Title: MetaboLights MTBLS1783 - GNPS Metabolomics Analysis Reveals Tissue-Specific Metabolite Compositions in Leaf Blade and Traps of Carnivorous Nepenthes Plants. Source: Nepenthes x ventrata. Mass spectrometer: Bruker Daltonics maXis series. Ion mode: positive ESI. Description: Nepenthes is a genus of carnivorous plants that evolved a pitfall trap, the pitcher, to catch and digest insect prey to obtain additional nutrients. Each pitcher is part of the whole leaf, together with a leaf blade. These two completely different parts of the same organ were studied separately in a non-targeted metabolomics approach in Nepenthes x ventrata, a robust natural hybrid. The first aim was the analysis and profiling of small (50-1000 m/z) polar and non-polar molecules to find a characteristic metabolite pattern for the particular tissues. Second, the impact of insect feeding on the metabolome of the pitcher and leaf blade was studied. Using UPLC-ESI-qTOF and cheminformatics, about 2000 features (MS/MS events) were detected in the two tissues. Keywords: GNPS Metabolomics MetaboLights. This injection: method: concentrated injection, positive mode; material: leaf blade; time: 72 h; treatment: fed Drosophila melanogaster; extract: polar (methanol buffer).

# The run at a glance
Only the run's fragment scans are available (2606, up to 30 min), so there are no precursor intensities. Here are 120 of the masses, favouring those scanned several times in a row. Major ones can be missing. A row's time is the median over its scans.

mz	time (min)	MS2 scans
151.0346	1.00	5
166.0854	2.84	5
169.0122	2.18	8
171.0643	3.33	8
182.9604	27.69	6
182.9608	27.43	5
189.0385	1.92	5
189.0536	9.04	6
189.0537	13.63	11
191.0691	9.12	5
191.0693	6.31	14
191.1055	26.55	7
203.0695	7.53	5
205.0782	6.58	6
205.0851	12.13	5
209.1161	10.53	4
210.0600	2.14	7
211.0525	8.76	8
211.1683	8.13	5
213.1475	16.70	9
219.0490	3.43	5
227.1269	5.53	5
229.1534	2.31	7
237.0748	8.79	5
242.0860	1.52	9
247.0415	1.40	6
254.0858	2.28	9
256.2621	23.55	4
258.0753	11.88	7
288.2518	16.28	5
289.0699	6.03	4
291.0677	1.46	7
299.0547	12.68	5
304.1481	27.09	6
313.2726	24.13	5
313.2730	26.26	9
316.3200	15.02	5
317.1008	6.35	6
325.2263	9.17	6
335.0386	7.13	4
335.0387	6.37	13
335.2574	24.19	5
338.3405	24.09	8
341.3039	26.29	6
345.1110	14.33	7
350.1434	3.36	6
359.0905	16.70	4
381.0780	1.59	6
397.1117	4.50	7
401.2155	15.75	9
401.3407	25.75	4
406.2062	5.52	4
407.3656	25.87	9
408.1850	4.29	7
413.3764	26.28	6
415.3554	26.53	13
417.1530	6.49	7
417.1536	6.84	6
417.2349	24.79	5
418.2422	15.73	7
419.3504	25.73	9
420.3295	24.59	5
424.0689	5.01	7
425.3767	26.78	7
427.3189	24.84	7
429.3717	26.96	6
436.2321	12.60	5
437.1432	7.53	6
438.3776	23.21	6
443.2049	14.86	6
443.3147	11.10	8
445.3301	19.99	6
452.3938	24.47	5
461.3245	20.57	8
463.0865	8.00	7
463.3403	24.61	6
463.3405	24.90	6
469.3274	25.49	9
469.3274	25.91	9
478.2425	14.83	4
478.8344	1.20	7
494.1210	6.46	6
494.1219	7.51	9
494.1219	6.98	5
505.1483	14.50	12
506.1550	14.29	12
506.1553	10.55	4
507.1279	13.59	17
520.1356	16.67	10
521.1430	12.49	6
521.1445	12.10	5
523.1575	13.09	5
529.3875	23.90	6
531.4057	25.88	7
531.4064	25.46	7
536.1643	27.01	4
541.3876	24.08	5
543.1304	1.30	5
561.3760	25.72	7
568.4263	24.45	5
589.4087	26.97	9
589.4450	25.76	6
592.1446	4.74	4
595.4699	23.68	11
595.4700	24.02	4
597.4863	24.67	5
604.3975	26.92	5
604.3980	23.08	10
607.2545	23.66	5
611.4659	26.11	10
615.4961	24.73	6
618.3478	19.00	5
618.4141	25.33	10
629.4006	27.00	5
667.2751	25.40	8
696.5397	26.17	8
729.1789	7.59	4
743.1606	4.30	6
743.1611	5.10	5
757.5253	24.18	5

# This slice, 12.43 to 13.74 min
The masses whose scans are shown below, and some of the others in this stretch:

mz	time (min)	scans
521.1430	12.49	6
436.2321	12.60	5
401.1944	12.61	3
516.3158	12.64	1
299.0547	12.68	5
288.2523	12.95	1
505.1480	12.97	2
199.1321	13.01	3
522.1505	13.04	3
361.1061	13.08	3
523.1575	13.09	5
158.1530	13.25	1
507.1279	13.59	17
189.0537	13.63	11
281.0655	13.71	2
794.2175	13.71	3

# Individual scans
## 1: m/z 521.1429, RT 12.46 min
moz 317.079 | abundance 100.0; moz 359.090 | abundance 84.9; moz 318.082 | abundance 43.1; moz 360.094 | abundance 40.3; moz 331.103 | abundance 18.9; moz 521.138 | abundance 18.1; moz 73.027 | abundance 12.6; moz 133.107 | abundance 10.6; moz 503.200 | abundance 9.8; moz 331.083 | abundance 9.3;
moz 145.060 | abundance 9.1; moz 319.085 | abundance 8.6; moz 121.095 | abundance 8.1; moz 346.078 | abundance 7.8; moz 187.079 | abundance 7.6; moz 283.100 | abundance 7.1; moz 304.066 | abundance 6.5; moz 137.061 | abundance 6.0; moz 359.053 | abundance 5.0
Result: Neutral losses: C6H10O5 to 359.090.

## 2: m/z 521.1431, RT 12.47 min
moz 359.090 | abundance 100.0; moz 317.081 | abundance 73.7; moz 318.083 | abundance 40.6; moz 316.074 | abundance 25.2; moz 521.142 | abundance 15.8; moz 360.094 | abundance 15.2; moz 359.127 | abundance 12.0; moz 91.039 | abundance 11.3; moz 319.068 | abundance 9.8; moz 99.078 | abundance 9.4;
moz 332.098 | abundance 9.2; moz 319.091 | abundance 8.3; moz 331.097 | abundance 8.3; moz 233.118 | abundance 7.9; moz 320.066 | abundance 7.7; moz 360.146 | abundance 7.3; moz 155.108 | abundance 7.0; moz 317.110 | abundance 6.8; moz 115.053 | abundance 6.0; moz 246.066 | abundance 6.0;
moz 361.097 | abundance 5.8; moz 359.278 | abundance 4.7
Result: Neutral losses: C6H10O5 to 359.090. Low-mass fragments fit 115.053 C9H7+, 91.039 C3H7O3+.

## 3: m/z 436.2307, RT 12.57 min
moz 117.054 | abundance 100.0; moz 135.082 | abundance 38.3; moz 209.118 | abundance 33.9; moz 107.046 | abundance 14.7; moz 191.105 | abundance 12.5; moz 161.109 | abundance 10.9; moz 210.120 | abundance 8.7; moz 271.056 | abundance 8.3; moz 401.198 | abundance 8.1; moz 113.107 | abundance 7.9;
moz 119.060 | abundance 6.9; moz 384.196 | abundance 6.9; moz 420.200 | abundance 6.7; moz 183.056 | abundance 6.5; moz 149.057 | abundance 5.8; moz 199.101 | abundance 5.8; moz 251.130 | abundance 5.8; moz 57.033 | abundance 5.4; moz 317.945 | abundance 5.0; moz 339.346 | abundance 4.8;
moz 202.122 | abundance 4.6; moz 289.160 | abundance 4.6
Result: The ion is C23H34NO7+. A better scan would help confirm this.

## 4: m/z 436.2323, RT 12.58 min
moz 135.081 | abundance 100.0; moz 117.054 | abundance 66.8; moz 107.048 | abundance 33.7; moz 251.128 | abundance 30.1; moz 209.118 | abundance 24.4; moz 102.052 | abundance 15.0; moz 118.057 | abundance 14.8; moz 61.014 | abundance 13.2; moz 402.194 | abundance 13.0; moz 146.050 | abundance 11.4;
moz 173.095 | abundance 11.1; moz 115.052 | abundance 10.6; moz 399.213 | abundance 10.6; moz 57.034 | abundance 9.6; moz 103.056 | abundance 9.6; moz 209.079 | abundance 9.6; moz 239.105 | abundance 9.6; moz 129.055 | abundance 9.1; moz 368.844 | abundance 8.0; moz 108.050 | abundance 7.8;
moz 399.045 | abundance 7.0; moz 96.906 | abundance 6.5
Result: The ion is C23H34NO7+. A better scan would help confirm this. (p = 0.95).
Peak assignments: 57.034 = C3H5O+ | 107.048 = C7H7O+ | 117.054 = C5H9O3+ | 129.055 = C6H9O3+ | 135.081 = C9H11O+ | 173.095 = C12H13O+ | 209.118 = C12H17O3+ | 239.105 = C16H15O2+ | 251.128 = C14H19O4+

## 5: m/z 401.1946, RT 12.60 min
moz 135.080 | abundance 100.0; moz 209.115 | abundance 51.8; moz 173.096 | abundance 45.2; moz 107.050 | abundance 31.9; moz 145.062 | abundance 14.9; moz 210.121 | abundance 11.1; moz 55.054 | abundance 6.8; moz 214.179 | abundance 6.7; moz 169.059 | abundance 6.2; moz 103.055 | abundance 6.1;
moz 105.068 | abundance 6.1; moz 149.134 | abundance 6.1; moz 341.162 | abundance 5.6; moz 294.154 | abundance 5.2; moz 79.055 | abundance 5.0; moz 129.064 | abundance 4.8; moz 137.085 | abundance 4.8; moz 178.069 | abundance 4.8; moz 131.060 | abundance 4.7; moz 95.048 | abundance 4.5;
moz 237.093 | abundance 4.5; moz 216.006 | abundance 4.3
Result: C23H29O6+; most likely C23H28O6 as [M+H]+. No structure assigned. A better scan would help confirm this. (p = 0.77).
Peak assignments: 55.054 = C4H7+ | 135.080 = C9H11O+ | 173.096 = C12H13O+

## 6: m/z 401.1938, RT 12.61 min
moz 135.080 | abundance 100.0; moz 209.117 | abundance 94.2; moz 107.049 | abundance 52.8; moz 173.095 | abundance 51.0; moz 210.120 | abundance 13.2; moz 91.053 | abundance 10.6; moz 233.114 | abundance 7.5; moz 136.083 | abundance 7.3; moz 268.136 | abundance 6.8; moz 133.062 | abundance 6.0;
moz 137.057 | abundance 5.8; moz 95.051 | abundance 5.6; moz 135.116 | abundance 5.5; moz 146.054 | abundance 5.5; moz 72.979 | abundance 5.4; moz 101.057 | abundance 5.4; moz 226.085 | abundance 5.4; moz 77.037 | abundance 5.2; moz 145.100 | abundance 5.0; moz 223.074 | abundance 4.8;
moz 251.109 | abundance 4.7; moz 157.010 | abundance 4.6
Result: C23H29O6+; most likely C23H28O6 as [M+H]+. No structure assigned. (p = 0.75). Likely class: Benzene and substituted derivatives.
Peak assignments: 91.053 = C7H7+ | 107.049 = C7H7O+ | 135.080 = C9H11O+ | 135.116 = C10H15+ | 145.100 = C11H13+ | 173.095 = C12H13O+ | 209.117 = C12H17O3+ | 223.074 = C15H11O2+

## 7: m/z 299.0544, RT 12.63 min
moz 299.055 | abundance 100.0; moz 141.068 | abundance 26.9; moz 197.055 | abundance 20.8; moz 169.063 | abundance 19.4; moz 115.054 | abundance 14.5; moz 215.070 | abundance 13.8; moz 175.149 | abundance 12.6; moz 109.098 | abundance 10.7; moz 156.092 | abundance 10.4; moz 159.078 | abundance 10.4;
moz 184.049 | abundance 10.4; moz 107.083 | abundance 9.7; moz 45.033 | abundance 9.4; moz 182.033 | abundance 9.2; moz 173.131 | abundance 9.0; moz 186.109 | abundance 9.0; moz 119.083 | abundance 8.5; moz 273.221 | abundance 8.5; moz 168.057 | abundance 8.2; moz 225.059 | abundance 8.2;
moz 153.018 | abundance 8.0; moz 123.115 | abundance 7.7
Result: The ion is C16H11O6+. A better scan would help confirm this.

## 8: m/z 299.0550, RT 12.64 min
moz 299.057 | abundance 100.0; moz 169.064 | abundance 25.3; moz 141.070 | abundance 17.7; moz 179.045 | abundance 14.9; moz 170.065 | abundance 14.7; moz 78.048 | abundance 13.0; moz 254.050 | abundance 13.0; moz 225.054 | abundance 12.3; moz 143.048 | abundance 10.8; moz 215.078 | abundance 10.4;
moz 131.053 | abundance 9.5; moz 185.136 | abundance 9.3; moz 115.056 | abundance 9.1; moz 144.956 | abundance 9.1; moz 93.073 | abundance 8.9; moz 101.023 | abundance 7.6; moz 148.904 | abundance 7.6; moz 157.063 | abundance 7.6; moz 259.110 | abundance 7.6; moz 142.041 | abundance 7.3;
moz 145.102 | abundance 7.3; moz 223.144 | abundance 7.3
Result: Low-mass fragments fit 141.070 C11H9+, 101.023 C4H5O3+.

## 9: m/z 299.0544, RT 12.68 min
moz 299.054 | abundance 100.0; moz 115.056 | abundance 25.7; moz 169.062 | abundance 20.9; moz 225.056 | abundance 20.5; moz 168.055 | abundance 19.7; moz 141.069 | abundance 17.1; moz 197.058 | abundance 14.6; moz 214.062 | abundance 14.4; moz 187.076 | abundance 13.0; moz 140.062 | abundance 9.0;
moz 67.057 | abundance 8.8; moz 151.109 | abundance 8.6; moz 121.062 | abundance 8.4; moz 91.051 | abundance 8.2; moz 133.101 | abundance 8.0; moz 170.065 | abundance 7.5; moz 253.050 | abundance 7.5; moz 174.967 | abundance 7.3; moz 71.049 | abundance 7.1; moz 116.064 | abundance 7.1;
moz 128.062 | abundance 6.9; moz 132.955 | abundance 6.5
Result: The ion is C16H11O6+.

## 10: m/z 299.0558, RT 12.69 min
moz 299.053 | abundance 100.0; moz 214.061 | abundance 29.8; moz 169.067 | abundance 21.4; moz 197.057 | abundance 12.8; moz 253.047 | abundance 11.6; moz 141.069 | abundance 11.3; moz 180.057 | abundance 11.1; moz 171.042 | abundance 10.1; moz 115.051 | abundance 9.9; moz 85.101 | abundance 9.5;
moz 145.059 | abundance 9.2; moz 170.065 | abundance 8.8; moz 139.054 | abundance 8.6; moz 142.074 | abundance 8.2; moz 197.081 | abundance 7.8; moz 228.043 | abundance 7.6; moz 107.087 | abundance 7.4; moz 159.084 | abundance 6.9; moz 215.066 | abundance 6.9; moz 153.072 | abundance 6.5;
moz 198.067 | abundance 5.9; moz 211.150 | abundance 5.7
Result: Low-mass fragments fit 141.069 C11H9+, 85.101 C6H13+.

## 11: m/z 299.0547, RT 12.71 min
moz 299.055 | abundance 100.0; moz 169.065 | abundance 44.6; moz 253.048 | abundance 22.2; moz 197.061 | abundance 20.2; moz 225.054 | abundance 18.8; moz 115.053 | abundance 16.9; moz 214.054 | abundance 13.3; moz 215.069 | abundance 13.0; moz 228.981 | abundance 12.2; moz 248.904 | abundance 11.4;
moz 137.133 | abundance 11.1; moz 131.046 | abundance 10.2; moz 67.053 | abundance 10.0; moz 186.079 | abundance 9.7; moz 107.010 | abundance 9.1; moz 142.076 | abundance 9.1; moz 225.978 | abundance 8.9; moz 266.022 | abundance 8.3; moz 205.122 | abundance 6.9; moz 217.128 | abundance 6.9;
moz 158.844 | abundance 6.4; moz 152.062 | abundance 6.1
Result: Ion formula probably C16H11O6+.

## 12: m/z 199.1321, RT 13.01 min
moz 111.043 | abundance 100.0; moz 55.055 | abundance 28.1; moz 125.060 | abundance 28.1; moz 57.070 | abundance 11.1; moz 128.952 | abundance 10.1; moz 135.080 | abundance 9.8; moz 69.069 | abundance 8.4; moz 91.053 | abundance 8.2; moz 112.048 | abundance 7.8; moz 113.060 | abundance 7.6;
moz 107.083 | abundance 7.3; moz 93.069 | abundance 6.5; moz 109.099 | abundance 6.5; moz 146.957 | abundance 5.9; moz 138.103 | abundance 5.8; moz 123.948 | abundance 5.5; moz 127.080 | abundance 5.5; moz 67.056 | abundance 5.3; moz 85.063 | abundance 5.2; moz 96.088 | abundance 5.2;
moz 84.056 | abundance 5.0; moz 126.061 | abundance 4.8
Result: C11H19O3+; most likely C11H18O3 as [M+H]+. No structure assigned. A better scan would help confirm this. (p = 0.84).
Peak assignments: 55.055 = C4H7+ | 57.070 = C4H9+ | 69.069 = C5H9+ | 93.069 = C7H9+ | 111.043 = C6H7O2+ | 125.060 = C7H9O2+ | 135.080 = C9H11O+

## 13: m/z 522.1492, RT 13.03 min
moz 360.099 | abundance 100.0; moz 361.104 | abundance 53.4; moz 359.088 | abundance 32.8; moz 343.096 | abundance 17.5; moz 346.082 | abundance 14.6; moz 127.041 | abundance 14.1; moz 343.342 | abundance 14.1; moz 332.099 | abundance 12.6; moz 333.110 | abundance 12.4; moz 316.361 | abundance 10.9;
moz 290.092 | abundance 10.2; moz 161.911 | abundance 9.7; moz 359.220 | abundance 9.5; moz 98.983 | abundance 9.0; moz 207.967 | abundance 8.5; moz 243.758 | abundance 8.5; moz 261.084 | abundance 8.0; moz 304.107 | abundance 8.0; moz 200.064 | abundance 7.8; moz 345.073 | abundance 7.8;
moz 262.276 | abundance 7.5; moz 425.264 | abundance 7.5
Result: Ion formula probably C26H24N3O9+. (p = 0.57).
Peak assignments: 127.041 = C9H5N+• | 290.092 = C17H12N3O2+ | 304.107 = C18H14N3O2+ | 332.099 = C16H16N2O6+• | 343.096 = C22H15O4+ | 346.082 = C19H12N3O4+ | 359.088 = C17H15N2O7+ | 360.099 = C22H16O5+• | 361.104 = C20H15N3O4+•

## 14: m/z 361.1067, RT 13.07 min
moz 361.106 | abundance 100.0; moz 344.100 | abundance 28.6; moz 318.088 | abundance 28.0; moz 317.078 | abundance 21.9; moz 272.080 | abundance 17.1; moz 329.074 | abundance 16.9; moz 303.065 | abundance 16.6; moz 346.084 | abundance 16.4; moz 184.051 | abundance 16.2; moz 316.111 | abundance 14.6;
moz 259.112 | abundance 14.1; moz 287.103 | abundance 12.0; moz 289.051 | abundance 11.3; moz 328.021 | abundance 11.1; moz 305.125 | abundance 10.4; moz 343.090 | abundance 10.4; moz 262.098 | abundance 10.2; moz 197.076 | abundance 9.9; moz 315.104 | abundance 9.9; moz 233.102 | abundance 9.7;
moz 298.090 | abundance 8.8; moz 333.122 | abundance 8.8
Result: Ion formula probably C22H17O5+. A better scan would help confirm this.

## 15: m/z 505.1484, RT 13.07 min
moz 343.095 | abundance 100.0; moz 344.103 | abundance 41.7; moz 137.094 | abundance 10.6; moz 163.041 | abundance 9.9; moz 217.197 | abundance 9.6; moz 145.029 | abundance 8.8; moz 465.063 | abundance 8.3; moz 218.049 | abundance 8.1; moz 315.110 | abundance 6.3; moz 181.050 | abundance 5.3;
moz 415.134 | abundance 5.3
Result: No confident match or formula.

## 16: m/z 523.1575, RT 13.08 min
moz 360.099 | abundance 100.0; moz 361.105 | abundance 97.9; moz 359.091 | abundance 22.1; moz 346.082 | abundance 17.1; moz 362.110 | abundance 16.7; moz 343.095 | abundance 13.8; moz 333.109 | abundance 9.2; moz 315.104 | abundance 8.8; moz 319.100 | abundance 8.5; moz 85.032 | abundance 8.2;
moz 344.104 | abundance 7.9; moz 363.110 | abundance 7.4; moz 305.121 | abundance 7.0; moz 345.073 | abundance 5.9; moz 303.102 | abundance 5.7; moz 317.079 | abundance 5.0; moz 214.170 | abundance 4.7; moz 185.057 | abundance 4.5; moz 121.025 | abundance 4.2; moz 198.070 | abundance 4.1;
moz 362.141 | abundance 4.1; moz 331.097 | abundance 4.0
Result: Ion formula probably C28H27O10+. (p = 0.68).
Peak assignments: 317.079 = C20H13O4+ | 343.095 = C22H15O4+ | 346.082 = C21H14O5+• | 359.091 = C22H15O5+ | 360.099 = C22H16O5+• | 361.105 = C22H17O5+

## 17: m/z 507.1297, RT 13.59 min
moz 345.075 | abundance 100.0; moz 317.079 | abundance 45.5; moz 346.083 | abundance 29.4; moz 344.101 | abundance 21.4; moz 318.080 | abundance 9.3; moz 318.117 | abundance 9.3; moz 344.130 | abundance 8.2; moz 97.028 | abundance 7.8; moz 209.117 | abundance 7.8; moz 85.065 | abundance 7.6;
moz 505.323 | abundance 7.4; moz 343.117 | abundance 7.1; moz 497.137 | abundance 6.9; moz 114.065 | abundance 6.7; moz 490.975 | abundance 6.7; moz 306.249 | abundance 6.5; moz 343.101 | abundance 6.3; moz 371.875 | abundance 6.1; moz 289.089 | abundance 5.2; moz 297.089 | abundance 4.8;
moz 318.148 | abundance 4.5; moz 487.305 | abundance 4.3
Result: Low-mass fragments fit 114.065 C4H8N3O+, 97.028 C5H5O2+, 85.065 C5H9O+.

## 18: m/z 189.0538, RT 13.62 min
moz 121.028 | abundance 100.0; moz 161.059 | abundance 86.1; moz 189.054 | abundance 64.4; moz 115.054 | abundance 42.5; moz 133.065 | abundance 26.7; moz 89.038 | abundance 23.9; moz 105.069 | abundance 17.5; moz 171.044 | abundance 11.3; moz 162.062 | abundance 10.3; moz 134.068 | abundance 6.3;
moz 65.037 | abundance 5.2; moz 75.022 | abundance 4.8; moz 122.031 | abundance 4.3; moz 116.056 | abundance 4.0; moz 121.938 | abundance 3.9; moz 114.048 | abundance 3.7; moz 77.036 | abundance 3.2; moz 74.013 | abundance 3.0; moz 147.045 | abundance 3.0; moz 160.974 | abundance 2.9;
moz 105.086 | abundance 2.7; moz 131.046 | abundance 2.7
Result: [M+H]+ of C11H8O3; a weak lead is Plumbagin, CC1=CC(=O)c2c(O)cccc2C1=O or something close to it. A better scan would help confirm this. (p = 0.50).
Ranked candidates for C11H8O3 [M+H]+: Plumbagin, CC1=CC(=O)c2c(O)cccc2C1=O (0.30) | Isoplumbagin, CC1=CC(=O)c2cccc(O)c2C1=O (0.06) | not listed (0.64)
Peak assignments: 89.038 = C7H5+ | 105.069 = C8H9+ | 115.054 = C9H7+ | 121.028 = C7H5O2+ | 133.065 = C9H9O+ | 161.059 = C10H9O2+ | 171.044 = C11H7O2+ | 189.054 = C11H9O3+ precursor

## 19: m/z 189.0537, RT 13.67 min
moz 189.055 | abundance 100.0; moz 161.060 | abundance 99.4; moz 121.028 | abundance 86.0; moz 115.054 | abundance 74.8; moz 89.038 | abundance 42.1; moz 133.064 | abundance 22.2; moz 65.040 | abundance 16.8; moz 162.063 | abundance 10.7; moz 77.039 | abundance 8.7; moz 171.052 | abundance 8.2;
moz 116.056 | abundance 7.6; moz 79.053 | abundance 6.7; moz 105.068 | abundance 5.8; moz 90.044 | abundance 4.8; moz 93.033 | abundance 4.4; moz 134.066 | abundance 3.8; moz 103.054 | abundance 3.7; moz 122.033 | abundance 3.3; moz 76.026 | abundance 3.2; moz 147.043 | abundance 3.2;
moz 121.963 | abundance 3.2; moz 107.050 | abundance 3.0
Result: Likely Plumbagin, CC1=CC(=O)c2c(O)cccc2C1=O or a close isomer (C11H8O3, [M+H]+). (p = 0.76). Likely class: Naphthalenes.
Ranked candidates for C11H8O3 [M+H]+: Plumbagin, CC1=CC(=O)c2c(O)cccc2C1=O (0.40) | Isoplumbagin, CC1=CC(=O)c2cccc(O)c2C1=O (0.07) | not listed (0.53)
Peak assignments: 77.039 = C6H5+ | 89.038 = C7H5+ | 93.033 = C6H5O+ | 115.054 = C9H7+ | 121.028 = C7H5O2+ | 133.064 = C9H9O+ | 161.060 = C10H9O2+ | 189.055 = C11H9O3+ precursor

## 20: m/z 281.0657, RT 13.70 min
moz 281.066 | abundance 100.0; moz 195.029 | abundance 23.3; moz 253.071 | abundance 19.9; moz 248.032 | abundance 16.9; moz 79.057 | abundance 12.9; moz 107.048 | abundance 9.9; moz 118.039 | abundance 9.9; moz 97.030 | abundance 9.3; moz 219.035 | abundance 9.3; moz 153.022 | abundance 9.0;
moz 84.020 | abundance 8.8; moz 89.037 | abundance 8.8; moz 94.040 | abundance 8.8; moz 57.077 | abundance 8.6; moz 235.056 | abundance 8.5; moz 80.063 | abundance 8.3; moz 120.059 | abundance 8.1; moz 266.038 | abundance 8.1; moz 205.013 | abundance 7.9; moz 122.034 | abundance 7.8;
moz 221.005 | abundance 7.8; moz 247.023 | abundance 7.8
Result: The ion is C13H13O7+. A better scan would help confirm this.

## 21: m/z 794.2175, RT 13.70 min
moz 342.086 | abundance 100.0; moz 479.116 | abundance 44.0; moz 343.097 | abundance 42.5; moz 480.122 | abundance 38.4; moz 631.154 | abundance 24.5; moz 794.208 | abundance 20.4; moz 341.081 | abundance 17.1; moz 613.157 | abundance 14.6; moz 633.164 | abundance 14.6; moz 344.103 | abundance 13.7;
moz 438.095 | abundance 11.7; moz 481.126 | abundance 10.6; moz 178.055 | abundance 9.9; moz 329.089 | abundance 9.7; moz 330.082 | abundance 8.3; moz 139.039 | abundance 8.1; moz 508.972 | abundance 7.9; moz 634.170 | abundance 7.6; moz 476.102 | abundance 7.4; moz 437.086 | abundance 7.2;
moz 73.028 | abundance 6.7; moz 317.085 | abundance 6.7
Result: Low-mass fragments fit 139.039 C7H7O3+, 73.028 C3H5O2+.

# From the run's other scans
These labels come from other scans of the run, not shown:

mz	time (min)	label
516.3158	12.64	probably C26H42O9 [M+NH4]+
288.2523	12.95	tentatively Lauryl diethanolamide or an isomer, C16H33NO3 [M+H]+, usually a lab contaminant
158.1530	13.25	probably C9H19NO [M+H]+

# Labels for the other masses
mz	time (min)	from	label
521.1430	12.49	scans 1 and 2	unlabelled
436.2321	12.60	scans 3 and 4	probably C23H34NO7+
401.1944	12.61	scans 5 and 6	probably C23H28O6 [M+H]+
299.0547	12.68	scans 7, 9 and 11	probably C16H11O6+
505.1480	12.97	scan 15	unlabelled
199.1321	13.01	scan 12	probably C11H18O3 [M+H]+
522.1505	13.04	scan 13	tentatively C26H24N3O9+
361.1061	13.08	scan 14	tentatively C22H17O5+
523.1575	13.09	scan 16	tentatively C28H27O10+
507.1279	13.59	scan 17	unlabelled
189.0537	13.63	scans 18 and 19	likely Plumbagin or an isomer, C11H8O3 [M+H]+
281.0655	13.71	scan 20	probably C13H13O7+
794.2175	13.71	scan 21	unlabelled